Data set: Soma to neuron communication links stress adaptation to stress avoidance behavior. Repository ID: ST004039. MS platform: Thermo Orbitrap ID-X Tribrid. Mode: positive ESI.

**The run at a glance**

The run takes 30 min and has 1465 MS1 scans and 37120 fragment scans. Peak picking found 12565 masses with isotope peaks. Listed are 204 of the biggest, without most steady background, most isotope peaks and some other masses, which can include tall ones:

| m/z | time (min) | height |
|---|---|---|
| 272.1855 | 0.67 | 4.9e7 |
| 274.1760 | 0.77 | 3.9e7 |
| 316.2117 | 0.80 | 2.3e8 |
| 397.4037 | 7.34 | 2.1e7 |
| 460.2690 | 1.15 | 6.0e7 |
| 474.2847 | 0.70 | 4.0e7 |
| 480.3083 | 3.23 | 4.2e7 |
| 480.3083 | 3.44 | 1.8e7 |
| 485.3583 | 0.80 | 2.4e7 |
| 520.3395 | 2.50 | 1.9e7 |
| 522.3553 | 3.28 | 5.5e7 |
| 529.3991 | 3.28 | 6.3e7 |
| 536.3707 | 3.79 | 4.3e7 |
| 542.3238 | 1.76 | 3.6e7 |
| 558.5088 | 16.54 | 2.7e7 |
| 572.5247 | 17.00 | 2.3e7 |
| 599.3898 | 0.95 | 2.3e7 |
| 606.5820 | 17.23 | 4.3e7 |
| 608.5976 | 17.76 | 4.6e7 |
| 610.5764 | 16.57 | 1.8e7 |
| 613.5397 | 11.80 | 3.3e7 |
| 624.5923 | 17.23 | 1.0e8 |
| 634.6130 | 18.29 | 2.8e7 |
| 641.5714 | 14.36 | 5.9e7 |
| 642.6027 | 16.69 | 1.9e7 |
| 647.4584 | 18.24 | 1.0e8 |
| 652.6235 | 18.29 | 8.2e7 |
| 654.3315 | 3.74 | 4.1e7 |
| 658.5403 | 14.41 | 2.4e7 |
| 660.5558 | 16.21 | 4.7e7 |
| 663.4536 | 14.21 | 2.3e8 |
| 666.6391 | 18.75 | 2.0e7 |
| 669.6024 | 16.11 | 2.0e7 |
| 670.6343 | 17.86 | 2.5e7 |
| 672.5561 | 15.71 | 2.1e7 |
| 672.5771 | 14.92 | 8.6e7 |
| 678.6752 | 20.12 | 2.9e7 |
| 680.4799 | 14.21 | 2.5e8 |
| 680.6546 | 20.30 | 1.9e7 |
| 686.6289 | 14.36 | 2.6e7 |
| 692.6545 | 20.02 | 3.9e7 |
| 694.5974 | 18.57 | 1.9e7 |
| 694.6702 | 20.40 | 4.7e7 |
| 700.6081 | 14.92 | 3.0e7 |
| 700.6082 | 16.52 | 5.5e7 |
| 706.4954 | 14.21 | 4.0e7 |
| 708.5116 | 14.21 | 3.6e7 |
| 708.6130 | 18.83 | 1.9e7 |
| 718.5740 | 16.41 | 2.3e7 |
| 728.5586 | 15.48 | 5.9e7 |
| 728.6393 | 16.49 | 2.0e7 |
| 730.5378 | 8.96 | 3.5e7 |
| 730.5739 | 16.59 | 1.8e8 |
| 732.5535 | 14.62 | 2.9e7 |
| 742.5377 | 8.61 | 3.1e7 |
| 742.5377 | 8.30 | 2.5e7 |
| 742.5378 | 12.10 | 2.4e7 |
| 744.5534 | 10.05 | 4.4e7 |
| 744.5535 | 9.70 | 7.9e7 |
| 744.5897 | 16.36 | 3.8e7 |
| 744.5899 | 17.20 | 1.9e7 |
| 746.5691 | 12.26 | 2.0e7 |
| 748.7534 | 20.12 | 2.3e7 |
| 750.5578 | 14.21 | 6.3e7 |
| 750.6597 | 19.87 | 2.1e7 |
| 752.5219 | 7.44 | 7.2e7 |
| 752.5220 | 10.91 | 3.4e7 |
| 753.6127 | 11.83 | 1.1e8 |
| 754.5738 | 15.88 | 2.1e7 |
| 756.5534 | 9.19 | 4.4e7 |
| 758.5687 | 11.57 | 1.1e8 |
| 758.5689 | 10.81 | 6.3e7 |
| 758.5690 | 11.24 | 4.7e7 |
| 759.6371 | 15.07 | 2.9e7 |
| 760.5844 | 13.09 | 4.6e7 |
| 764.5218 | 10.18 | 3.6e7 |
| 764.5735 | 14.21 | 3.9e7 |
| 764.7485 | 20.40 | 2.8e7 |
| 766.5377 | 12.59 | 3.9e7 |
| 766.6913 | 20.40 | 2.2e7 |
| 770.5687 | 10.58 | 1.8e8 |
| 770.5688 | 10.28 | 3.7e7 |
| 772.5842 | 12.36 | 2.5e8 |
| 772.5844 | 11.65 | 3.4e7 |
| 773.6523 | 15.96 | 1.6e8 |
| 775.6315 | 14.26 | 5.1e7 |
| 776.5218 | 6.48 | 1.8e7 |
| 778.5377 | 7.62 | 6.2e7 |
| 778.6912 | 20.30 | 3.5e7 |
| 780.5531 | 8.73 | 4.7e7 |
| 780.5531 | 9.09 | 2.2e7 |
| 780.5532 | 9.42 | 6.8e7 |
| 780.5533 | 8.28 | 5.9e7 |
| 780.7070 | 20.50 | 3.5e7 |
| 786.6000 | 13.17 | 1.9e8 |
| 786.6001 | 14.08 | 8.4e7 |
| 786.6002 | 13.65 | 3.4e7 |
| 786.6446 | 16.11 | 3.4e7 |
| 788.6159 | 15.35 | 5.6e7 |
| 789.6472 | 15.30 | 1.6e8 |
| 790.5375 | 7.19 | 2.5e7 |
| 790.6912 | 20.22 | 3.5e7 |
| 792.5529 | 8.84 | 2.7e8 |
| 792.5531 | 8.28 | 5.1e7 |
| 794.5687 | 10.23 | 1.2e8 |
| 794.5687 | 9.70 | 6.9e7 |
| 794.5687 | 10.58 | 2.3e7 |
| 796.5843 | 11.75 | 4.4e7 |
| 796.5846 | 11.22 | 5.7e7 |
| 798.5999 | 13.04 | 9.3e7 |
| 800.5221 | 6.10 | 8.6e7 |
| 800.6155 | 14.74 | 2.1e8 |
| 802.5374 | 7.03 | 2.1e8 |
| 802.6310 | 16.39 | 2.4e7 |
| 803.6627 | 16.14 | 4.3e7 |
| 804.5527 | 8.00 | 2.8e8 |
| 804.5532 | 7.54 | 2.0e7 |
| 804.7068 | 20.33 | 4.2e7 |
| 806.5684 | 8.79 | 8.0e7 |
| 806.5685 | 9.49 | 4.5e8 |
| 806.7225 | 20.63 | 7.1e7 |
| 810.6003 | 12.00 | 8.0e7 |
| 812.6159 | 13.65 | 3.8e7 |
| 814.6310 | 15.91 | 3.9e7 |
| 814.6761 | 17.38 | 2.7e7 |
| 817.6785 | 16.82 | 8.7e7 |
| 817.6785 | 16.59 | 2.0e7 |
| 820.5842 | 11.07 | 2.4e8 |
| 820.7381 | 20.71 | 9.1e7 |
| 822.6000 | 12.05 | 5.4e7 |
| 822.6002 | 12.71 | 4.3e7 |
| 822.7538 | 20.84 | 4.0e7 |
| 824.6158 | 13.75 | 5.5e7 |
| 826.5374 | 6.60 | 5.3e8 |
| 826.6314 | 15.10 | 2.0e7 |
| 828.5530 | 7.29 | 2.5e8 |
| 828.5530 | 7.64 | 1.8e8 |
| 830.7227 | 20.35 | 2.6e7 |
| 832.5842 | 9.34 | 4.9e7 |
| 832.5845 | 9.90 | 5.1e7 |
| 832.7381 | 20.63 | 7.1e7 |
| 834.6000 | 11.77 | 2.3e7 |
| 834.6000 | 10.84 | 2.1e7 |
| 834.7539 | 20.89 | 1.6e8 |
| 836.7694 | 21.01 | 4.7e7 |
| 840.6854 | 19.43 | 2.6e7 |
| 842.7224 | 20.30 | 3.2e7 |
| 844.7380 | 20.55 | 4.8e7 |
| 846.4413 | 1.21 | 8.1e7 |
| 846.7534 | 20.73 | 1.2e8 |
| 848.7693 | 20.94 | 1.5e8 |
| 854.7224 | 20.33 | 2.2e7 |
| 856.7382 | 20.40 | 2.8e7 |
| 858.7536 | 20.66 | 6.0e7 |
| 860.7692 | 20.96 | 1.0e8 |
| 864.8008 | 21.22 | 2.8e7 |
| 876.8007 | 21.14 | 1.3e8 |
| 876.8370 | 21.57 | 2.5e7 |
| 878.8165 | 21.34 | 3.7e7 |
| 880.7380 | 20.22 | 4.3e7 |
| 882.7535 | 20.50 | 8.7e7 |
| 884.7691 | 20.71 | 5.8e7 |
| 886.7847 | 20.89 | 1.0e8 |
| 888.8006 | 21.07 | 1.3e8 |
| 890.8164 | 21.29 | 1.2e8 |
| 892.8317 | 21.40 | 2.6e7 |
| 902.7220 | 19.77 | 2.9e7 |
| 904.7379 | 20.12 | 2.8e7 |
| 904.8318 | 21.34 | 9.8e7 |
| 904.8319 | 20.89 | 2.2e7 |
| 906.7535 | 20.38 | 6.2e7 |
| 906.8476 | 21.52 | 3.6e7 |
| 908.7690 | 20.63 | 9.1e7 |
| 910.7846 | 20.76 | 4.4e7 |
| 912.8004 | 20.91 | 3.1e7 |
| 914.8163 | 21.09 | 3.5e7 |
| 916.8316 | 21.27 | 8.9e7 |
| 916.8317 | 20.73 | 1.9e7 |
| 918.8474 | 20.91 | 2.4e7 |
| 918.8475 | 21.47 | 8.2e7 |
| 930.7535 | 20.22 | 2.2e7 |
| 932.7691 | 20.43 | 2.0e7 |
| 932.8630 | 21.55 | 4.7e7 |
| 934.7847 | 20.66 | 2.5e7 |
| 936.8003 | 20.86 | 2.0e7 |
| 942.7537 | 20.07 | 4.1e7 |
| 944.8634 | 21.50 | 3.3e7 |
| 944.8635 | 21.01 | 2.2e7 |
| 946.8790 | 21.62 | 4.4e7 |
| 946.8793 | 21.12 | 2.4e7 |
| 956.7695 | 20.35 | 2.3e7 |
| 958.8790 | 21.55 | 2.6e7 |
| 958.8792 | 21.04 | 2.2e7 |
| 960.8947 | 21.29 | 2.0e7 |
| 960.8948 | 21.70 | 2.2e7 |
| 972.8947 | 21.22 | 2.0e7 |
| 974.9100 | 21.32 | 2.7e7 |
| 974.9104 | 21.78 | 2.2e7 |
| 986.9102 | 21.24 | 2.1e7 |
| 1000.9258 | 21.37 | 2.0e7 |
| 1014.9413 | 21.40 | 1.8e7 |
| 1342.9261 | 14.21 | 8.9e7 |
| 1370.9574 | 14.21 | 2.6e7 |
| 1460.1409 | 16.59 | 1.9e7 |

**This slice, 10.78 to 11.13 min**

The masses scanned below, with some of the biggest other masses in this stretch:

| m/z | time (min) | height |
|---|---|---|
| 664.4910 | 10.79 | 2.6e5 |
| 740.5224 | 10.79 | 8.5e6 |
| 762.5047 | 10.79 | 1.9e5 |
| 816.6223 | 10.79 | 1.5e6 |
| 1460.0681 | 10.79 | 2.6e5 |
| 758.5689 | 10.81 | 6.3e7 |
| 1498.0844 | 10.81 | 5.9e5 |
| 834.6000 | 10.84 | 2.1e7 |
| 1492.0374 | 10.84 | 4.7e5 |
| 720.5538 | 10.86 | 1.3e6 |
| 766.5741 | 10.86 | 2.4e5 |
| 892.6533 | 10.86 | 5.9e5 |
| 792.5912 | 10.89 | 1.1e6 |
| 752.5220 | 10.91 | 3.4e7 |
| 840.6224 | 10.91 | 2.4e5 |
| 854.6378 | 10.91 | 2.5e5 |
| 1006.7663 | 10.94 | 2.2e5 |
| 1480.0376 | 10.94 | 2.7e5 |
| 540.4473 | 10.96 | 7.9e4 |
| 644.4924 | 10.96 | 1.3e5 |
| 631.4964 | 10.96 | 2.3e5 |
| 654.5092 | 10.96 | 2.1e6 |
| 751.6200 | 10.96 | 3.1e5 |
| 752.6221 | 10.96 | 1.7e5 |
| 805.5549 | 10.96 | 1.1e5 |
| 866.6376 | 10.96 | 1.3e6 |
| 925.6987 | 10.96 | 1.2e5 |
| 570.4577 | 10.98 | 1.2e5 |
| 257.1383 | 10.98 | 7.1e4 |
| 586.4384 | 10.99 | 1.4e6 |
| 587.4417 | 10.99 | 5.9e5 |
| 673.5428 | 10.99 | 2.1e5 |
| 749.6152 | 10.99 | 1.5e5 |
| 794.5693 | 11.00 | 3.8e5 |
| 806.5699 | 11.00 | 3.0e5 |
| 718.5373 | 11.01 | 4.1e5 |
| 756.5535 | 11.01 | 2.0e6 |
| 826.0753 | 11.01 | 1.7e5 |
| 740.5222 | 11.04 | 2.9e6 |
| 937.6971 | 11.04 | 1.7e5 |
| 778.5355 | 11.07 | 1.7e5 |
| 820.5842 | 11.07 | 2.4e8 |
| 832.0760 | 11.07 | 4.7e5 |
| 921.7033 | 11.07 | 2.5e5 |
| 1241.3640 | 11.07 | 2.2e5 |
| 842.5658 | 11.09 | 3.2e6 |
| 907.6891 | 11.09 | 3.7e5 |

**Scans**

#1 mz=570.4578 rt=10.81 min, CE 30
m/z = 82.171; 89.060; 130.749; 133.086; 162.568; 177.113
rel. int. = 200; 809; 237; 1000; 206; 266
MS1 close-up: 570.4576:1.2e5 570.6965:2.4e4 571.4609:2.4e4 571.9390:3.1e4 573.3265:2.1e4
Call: Ion C29H64NO9+, likely [M+NH4]+ of C29H60O9; structure open. Class: Organooxygen compounds.
Peaks: 89.060 = C4H9O2+; 133.086 = C6H13O3+
Possible structures for C29H60O9 [M+NH4]+ (probability): CCCCCCCCCCCC(C)OCCOCCOCCOCCOCCOCCOCCOCCO 0.26; CCCCCCCCCCCCCOCCOCCOCCOCCOCCOCCOCCOCCO 0.14; CCCCCCCCCCC(CC)OCCOCCOCCOCCOCCOCCOCCOCCO (in silico) 0.04; CCCCCCC(CCCCCC)OCCOCCOCCOCCOCCOCCOCCOCCO (in silico) 0.03; none of these 0.53

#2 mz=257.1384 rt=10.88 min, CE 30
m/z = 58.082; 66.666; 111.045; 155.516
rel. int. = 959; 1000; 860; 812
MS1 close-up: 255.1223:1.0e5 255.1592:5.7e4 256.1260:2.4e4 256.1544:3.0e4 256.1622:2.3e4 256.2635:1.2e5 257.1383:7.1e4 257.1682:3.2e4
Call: Tentative composition C13H21O5+. Another ion of the same compound would help confirm this. Some main peaks are unassigned, so the spectrum may be mixed.

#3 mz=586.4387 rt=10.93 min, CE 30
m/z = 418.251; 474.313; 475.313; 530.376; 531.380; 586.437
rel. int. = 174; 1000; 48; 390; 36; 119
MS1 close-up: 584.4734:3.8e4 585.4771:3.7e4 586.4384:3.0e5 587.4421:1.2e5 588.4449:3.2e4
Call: Ion C36H61NO3P+, likely [M+H]+ of C36H60NO3P; structure open. Class: Benzene and substituted derivatives. This scan alone may not settle the call.
Peaks: 474.313 = C28H45NO3P+; 530.376 = C32H53NO3P+ (loss of C4H8); 586.437 = precursor
Possible structures for C36H60NO3P [M+H]+ (probability): CCCCN(CCCC)P(=O)(Oc1ccc(C(C)(C)C)cc1C(C)(C)C)Oc1ccc(C(C)(C)C)cc1C(C)(C)C (in silico) 0.09; CC(C)(C)c1cc(C(C)(C)C)c(OP(N)(=O)Oc2c(C(C)(C)C)cc(C(C)(C)C)cc2C(C)(C)C)c(C(C)(C)C)c1 (in silico) 0.03; none of these 0.88

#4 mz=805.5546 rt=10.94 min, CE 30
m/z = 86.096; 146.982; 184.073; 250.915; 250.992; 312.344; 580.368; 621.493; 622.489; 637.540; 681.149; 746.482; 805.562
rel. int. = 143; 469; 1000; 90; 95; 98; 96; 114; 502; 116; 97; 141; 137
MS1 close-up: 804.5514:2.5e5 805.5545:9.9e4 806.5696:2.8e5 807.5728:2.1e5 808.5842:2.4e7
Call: Tentative composition C46H79NO8P+. What was isolated is the M+1 isotope of that ion.

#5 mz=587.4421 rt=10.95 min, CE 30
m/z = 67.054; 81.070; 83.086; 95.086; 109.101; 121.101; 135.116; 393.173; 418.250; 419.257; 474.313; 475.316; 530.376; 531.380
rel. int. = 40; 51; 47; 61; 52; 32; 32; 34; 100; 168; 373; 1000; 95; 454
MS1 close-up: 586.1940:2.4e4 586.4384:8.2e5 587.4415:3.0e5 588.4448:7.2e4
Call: Tentative composition C36H61NO3P+. What was isolated is the M+1 isotope of that ion.

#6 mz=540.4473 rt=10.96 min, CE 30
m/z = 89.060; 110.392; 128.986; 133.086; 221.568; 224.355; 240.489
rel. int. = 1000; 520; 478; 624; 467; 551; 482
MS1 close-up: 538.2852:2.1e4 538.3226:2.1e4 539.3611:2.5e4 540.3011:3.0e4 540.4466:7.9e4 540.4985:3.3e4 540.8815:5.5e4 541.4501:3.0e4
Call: Tentative composition C28H62NO8+. This scan alone may not settle the call. Some main peaks are unassigned, so the spectrum may be mixed. The spectrum may be mixed.

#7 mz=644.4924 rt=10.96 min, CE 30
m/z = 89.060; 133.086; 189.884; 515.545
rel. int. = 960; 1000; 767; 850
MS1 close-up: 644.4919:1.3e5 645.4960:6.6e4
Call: Tentative composition C32H70NO11+. This scan alone may not settle the call.
Peaks: 89.060 = C4H9O2+; 133.086 = C6H13O3+
Possible structures for C32H66O11 [M+NH4]+ (probability): CCCCCCCCCCCCOCCOCCOCCOCCOCCOCCOCCOCCOCCOCCO 0.22; none of these 0.78

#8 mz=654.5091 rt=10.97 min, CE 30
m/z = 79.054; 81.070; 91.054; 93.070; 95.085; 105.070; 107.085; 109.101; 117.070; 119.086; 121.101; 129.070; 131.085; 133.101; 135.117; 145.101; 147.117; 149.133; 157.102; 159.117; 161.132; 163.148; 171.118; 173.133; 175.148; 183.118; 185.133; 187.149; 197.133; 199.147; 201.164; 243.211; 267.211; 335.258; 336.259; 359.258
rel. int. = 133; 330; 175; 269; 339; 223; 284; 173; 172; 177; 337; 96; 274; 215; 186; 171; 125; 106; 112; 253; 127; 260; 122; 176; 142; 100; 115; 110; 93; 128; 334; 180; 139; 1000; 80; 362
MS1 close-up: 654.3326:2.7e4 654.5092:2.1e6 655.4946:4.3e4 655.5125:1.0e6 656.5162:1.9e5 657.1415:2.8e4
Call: Ion C41H68NO5+, likely [M+NH4]+ of C41H64O5; structure open. Class: Glycerolipids.
Peaks: 79.054 = C6H7+; 81.070 = C6H9+; 91.054 = C7H7+; 93.070 = C7H9+; 95.085 = C7H11+; 105.070 = C8H9+; 107.085 = C8H11+; 109.101 = C8H13+; 117.070 = C9H9+; 119.086 = C9H11+; 121.101 = C9H13+; 129.070 = C10H9+; 131.085 = C10H11+; 133.101 = C10H13+; 135.117 = C10H15+; 145.101 = C11H13+; 147.117 = C11H15+; 149.133 = C11H17+; 159.117 = C12H15+; 161.132 = C12H17+; 163.148 = C12H19+; 173.133 = C13H17+; 175.148 = C13H19+; 185.133 = C14H17+; 197.133 = C15H17+; 199.147 = C15H19+; 201.164 = C15H21+; 243.211 = C18H27+; 267.211 = C20H27+; 335.258 = C21H35O3+; 359.258 = C23H35O3+

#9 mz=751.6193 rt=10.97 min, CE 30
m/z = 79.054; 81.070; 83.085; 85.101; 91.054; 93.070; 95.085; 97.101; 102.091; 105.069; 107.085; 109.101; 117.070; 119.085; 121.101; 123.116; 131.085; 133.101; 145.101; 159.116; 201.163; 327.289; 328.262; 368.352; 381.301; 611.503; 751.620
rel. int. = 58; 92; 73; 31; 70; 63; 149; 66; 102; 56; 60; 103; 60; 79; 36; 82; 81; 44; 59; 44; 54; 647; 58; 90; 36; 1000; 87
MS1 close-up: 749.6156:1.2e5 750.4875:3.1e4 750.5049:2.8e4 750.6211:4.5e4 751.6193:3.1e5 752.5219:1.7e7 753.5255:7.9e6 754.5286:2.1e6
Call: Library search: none. No formula scored well. Small ions: 145.101 C11H13+, 131.085 C10H11+, 123.116 C9H15+, 119.085 C9H11+, 117.070 C9H9+, 109.101 C8H13+, 107.085 C8H11+, 105.069 C8H9+, 102.091 C5H12NO+, 97.101 C7H13+, 95.085 C7H11+, 93.070 C7H9+, 91.054 C7H7+, 83.085 C6H11+, 81.070 C6H9+, 79.054 C6H7+.

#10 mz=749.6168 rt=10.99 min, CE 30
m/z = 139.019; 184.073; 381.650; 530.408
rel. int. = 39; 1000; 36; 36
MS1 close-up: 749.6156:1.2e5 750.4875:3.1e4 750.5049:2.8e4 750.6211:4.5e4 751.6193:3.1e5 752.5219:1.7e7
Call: Tentative composition C41H86N2O7P+.
Peaks: 184.073 = C5H15NO4P+

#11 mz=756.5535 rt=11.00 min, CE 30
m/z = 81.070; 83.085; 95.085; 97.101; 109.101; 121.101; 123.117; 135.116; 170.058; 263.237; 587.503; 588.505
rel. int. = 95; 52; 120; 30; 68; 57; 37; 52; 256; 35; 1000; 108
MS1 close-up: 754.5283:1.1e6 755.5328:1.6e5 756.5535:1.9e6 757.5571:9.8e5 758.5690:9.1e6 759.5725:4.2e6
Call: Ion C42H79NO8P+, likely [M+H]+ of C42H78NO8P; structure open. Class: Glycerophospholipids.
Peaks: 81.070 = C6H9+; 83.085 = C6H11+; 95.085 = C7H11+; 109.101 = C8H13+; 121.101 = C9H13+; 135.116 = C10H15+; 170.058 = C4H13NO4P+; 587.503 = C38H67O4+
Possible structures for C42H78NO8P [M+H]+ (probability): PE-NMe2(15:0/20:3(5Z,8Z,11Z)), CCCCCCCCC=CCC=CCC=CCCCC(=O)OC(COC(=O)CCCCCCCCCCCCCC)COP(=O)(O)OCCN(C)C 0.10; PE-NMe2(20:3(5Z,8Z,11Z)/15:0), CCCCCCCCC=CCC=CCC=CCCCC(=O)OCC(COP(=O)(O)OCCN(C)C)OC(=O)CCCCCCCCCCCCCC 0.06; CCCCCC=CCC=CCCCCCCCC(=O)OCC(COP(=O)(O)OCCN(C)C)OC(=O)CCCCCCCC=CCCCCCCC (in silico) 0.03; none of these 0.81

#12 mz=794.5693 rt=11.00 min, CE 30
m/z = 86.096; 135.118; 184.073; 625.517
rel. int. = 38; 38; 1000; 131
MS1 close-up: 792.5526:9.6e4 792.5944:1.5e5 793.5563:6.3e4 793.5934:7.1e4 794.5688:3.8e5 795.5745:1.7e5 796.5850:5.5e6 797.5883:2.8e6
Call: The ion is C45H81NO8P+. Class: Glycerophospholipids.
Peaks: 184.073 = C5H15NO4P+

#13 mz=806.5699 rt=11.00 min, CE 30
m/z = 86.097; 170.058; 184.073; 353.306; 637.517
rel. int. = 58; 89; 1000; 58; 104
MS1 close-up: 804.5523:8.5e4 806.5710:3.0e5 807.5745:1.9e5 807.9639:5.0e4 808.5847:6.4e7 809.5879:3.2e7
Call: Level 3: PC 38:6 | C46H80NO8P | [M+H]+.
Peaks: 86.097 = C5H12N+; 170.058 = C4H13NO4P+; 184.073 = C5H15NO4P+

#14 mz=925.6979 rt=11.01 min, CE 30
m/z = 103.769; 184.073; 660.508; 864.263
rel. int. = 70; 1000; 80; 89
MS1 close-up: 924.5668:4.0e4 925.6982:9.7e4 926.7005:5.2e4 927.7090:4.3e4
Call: A weak lead: PC 44:5;O, C52H94NO9P, [M+NH4]+. This scan alone may not settle the call.
Peaks: 184.073 = C5H15NO4P+

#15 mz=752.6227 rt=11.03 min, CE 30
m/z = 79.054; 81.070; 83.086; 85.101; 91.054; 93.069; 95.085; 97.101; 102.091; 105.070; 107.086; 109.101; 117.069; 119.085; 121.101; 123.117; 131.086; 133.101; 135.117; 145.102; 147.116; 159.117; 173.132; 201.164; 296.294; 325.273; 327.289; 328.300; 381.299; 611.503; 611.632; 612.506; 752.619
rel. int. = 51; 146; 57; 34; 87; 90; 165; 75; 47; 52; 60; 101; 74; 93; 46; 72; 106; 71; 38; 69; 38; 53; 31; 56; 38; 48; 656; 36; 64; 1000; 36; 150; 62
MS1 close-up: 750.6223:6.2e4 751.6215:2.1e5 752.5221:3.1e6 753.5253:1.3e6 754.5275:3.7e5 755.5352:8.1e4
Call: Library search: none. No formula scored well. Small ions: 131.086 C10H11+, 123.117 C9H15+, 119.085 C9H11+, 117.069 C9H9+, 109.101 C8H13+, 107.086 C8H11+, 105.070 C8H9+, 97.101 C7H13+, 95.085 C7H11+, 93.069 C7H9+, 91.054 C7H7+, 83.086 C6H11+, 81.070 C6H9+, 79.054 C6H7+. The spectrum may be mixed.

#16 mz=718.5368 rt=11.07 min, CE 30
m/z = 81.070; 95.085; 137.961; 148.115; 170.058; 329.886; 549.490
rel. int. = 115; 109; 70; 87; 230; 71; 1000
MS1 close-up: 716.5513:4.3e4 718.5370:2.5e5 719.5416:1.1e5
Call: The ion is C39H77NO8P+. Class: Glycerophospholipids.
Peaks: 81.070 = C6H9+; 95.085 = C7H11+; 170.058 = C4H13NO4P+; 549.490 = C38H63NO+•

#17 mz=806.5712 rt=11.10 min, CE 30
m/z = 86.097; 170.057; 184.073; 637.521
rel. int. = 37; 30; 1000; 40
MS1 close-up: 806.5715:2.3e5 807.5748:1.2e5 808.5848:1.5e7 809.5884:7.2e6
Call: Level 3: PC 38:6 | C46H80NO8P | [M+H]+.
Peaks: 184.073 = C5H15NO4P+

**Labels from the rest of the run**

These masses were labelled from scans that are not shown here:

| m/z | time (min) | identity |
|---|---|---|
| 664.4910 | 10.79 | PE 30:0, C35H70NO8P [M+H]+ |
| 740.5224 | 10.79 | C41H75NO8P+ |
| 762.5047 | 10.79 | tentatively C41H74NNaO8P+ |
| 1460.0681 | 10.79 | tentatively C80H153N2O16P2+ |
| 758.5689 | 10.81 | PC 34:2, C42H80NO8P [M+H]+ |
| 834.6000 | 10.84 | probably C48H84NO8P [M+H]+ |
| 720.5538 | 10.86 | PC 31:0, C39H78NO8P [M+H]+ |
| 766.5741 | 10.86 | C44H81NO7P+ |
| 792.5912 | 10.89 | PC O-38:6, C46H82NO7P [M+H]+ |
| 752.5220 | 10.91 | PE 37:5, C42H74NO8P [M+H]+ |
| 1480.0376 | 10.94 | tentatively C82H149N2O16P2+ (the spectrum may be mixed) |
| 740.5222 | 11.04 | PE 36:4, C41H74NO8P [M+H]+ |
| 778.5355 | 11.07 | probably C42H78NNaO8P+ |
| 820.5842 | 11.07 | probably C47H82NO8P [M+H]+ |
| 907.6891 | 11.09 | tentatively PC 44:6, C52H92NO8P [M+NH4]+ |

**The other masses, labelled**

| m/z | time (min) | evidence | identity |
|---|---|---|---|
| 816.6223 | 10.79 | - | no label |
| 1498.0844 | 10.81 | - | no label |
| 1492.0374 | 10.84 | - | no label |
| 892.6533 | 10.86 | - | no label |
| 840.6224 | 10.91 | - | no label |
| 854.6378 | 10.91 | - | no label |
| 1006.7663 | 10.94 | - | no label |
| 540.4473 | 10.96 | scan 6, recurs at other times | tentatively C28H62NO8+ (the spectrum may be mixed) (perhaps background, or a peak's tail) |
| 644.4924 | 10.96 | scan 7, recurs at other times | tentatively C32H70NO11+ (perhaps background, or a peak's tail) |
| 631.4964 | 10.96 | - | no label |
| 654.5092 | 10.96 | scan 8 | probably C41H64O5 [M+NH4]+ |
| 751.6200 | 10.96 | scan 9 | no label |
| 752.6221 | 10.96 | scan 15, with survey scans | probably an isotope peak of 751.6200 |
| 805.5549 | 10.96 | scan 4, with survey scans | probably an isotope peak of 804.5513 |
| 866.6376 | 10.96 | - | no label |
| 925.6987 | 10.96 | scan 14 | tentatively PC 44:5;O, C52H94NO9P [M+NH4]+ |
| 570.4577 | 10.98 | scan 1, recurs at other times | probably C29H60O9 [M+NH4]+ (perhaps background, or a peak's tail) |
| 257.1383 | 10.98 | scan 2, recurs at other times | tentatively C13H21O5+ (the spectrum may be mixed) (perhaps background, or a peak's tail) |
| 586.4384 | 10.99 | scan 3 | probably C36H60NO3P [M+H]+ |
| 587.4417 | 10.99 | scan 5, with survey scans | probably an isotope peak of 586.4384 |
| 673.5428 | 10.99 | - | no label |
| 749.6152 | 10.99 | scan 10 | tentatively C41H86N2O7P+ |
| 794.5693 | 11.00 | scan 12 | C45H81NO8P+ |
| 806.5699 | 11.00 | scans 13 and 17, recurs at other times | PC 38:6, C46H80NO8P [M+H]+ (perhaps background, or a peak's tail) |
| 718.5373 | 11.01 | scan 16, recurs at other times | C39H77NO8P+ (perhaps background, or a peak's tail) |
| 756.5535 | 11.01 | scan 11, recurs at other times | probably C42H78NO8P [M+H]+ (perhaps background, or a peak's tail) |
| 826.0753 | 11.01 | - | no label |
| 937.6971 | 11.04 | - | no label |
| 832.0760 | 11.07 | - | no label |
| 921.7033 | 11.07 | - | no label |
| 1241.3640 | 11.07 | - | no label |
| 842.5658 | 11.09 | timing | probably [M+Na]+ of the molecule that gives 820.5842 (C47H82NO8P) |

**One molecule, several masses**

- At 11.07 min, 2 masses probably come from one molecule, C47H82NO8P: 820.5842 [M+H]+ and 842.5658 [M+Na]+.